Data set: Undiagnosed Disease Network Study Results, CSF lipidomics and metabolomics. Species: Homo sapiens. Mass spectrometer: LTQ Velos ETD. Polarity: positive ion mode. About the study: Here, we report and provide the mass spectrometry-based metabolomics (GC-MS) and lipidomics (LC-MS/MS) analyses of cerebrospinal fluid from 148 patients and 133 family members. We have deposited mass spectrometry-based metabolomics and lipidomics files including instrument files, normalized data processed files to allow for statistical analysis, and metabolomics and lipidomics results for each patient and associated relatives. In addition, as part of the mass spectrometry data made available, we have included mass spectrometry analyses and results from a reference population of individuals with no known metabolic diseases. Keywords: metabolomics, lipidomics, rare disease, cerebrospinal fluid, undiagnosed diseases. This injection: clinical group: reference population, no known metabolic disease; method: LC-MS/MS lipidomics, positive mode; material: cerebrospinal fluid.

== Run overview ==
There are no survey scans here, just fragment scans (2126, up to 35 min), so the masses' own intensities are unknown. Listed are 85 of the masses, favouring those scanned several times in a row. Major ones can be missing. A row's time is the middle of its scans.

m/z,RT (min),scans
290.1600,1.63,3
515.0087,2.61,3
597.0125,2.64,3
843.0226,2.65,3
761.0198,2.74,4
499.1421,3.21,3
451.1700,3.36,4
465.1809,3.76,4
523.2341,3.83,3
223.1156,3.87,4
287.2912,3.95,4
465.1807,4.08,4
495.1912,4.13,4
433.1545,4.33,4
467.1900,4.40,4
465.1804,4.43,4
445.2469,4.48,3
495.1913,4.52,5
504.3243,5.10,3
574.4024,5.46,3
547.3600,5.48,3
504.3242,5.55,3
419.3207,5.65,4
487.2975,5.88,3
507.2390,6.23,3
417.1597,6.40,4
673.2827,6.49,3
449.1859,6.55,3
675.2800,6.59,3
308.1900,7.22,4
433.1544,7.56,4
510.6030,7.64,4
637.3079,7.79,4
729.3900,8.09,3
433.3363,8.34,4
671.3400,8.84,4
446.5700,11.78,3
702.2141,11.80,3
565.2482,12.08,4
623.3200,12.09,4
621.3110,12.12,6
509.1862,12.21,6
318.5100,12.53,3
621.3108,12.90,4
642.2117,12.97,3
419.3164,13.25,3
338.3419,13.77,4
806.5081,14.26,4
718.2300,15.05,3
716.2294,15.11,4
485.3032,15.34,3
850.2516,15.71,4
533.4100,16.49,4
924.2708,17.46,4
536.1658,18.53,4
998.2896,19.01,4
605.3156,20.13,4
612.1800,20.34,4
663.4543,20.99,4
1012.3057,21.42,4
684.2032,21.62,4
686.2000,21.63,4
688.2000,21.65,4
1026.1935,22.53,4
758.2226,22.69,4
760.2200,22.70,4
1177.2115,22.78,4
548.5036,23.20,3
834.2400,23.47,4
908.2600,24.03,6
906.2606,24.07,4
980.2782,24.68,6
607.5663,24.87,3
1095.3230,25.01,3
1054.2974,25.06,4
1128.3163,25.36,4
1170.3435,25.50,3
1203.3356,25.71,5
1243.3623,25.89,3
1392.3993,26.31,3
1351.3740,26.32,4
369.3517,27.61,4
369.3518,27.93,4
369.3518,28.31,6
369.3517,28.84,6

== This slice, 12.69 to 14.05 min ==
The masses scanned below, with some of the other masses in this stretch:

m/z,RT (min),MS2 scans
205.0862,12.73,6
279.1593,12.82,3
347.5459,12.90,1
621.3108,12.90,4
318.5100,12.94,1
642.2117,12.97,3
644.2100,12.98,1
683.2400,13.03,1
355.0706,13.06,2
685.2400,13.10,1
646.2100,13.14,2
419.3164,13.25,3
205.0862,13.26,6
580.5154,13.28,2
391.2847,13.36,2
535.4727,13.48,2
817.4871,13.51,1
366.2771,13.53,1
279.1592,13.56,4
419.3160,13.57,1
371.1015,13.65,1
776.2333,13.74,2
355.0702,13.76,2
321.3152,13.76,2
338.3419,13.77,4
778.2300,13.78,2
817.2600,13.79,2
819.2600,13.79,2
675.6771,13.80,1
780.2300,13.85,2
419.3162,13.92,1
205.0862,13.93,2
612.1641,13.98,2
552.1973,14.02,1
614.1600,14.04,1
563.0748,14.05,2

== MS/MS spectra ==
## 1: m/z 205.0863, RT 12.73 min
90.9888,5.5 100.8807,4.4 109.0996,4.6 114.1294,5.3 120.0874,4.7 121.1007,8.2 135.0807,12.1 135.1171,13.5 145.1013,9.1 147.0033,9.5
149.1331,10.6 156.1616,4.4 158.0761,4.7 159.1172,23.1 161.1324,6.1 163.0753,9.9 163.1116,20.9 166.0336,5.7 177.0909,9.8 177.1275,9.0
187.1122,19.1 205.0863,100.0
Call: Best ion formula, uncertain: C12H13O3+. This scan alone may not settle the call.

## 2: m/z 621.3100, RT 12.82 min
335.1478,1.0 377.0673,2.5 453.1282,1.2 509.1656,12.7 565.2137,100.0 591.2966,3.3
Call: The ion is C33H51O7P2+. This scan alone may not settle the call.

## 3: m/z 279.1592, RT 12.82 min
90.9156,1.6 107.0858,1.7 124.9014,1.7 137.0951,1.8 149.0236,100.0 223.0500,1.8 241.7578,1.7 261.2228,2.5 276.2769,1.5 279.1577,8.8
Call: [M+H]+ of C16H22O4; a weak lead is Dibutyl phthalate, CCCCOC(=O)c1ccccc1C(=O)OCCCC or something close to it. Likely class: Benzene and substituted derivatives.
Peaks:
279.1577 = C16H23O4+ (precursor)
149.0236 = C8H5O3+

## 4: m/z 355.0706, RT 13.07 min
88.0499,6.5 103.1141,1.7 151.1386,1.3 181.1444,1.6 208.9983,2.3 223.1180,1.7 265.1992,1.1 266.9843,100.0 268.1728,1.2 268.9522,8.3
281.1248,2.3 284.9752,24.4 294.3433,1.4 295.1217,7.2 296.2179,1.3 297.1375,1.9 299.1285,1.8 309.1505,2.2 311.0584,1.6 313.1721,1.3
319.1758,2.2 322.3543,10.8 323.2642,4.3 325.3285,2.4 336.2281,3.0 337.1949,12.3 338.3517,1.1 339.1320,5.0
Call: Likely siloxane background ion. This scan alone may not settle the call.

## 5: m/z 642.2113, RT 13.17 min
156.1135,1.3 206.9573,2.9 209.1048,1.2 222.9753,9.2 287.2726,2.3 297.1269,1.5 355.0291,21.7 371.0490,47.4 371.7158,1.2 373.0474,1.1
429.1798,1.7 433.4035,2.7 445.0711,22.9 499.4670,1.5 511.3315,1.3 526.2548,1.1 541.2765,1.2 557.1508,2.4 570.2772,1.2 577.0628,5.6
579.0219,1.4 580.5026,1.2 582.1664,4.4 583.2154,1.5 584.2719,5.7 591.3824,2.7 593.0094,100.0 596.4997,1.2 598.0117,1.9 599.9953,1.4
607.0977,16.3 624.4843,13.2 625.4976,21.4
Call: Likely siloxane background ion. This scan alone may not settle the call.

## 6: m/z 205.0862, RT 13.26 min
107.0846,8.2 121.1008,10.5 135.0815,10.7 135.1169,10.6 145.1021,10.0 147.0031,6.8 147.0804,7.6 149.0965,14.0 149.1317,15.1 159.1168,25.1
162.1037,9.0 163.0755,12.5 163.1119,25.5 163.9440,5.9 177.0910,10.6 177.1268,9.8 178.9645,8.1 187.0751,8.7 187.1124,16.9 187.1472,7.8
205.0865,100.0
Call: Best ion formula, uncertain: C12H13O3+. This scan alone may not settle the call.

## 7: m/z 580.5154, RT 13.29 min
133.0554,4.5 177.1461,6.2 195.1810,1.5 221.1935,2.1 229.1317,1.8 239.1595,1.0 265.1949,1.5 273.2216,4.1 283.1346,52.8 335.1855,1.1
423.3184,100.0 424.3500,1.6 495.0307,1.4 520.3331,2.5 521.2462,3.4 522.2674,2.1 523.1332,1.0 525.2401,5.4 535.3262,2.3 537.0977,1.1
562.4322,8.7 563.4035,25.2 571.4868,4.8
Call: Best ion formula, uncertain: C32H70NO7+. This scan alone may not settle the call.

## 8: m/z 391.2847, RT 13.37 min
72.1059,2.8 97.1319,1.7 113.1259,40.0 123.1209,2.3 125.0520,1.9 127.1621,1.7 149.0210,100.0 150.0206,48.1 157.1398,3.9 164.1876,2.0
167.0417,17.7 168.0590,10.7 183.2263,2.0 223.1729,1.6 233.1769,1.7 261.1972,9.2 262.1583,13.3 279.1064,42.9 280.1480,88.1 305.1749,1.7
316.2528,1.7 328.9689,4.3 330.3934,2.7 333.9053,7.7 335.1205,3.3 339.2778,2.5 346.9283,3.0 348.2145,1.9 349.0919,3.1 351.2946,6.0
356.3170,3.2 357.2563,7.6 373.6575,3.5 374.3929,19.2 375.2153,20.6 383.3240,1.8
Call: Best ion formula, uncertain: C24H39O4+. Some main peaks are unassigned, so the spectrum may be mixed.

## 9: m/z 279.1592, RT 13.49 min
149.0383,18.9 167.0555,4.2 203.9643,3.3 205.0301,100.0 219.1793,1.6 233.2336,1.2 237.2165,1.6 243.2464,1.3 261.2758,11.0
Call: Best ion formula, uncertain: C16H23O4+. Some main peaks are unassigned, so the spectrum may be mixed.

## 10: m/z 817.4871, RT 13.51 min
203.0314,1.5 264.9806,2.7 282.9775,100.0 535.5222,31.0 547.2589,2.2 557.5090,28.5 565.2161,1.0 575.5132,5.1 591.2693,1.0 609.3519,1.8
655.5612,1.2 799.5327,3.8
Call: Best ion formula, uncertain: C40H75NaO13P+. This scan alone may not settle the call.

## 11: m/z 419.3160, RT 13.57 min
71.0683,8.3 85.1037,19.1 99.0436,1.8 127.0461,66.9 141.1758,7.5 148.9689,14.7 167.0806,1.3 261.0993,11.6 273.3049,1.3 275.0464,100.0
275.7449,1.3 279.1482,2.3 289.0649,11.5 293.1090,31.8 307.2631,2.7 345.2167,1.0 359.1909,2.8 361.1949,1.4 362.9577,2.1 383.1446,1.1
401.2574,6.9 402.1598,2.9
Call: Best ion formula, uncertain: C26H43O4+. This scan alone may not settle the call. Some main peaks are unassigned, so the spectrum may be mixed.

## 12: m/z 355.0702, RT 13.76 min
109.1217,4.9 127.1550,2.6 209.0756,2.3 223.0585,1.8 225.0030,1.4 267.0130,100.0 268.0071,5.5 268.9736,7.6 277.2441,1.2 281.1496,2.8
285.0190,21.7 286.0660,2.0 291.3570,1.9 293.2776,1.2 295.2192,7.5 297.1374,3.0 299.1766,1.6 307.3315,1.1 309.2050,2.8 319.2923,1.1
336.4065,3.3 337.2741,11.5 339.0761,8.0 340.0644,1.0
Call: Likely siloxane background ion. This scan alone may not settle the call.

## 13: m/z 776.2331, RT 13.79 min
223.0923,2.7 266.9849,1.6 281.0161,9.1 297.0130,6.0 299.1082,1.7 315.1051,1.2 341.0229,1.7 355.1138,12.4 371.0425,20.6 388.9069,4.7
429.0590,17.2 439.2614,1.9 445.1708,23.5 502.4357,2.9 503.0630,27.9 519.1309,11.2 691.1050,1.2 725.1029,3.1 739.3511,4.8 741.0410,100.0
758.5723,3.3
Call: Likely siloxane background ion. This scan alone may not settle the call.

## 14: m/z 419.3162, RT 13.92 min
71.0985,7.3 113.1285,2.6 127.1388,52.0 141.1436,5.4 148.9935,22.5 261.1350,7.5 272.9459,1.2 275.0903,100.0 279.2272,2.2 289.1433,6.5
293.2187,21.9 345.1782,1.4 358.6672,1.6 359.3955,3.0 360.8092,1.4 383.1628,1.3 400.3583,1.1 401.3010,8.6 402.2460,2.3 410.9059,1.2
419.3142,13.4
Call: The ion is C26H43O4+. This scan alone may not settle the call. Some main peaks are unassigned, so the spectrum may be mixed.

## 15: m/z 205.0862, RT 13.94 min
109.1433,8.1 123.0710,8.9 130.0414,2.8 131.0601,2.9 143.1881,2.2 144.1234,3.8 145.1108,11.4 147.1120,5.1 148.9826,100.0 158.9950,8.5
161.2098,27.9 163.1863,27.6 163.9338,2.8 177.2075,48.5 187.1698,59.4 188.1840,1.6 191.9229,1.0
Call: The ion is C12H13O3+. This scan alone may not settle the call. Some main peaks are unassigned, so the spectrum may be mixed.

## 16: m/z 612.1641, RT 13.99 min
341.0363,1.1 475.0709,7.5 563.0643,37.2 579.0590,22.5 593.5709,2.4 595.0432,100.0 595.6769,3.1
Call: Likely siloxane background ion. This scan alone may not settle the call.

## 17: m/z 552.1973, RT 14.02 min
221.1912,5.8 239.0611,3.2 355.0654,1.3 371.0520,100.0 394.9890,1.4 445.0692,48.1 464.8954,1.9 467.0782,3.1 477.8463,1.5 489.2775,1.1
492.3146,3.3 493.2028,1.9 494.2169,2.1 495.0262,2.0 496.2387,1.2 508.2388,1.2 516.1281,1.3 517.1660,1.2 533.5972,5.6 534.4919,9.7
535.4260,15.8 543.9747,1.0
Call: Likely siloxane background ion. This scan alone may not settle the call.

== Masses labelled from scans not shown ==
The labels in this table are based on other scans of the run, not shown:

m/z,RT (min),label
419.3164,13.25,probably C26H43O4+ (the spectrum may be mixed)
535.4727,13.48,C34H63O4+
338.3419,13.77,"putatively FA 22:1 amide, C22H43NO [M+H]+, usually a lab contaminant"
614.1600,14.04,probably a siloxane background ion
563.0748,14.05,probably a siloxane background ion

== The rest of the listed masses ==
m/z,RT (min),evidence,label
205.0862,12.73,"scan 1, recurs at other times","tentatively C12H13O3+ (perhaps background, or a peak's tail)"
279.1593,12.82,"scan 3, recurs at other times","tentatively Dibutyl phthalate or an isomer, C16H22O4 [M+H]+, usually a lab contaminant (perhaps background, or a peak's tail)"
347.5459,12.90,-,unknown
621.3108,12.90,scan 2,probably C33H51O7P2+
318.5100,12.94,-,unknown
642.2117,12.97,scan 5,probably a siloxane background ion
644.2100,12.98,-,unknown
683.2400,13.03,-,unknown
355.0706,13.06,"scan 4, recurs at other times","probably a siloxane background ion (perhaps background, or a peak's tail)"
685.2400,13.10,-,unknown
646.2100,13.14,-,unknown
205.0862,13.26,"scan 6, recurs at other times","tentatively C12H13O3+ (perhaps background, or a peak's tail)"
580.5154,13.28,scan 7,tentatively C32H70NO7+
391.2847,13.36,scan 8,tentatively C24H39O4+ (the spectrum may be mixed)
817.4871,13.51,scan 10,tentatively C40H75NaO13P+
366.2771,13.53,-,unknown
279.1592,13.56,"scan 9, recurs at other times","tentatively C16H23O4+ (the spectrum may be mixed) (perhaps background, or a peak's tail)"
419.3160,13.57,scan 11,tentatively C26H43O4+ (the spectrum may be mixed)
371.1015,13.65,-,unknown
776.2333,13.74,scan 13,probably a siloxane background ion
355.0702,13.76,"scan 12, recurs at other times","probably a siloxane background ion (perhaps background, or a peak's tail)"
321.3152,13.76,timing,"probably [M+H-NH3]+ of the molecule that gives 338.3419 (putatively FA 22:1 amide), usually a lab contaminant"
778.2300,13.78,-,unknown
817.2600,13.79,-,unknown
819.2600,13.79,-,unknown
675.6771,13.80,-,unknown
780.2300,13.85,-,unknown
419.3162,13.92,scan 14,probably C26H43O4+ (the spectrum may be mixed)
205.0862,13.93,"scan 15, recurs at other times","probably C12H13O3+ (the spectrum may be mixed) (perhaps background, or a peak's tail)"
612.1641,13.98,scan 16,probably a siloxane background ion
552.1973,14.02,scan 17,probably a siloxane background ion

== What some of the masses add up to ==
- At 13.77 min, 2 masses probably come from one molecule, putatively FA 22:1 amide (C22H43NO), usually a lab contaminant: 338.3419 [M+H]+ and 321.3152 [M+H-NH3]+.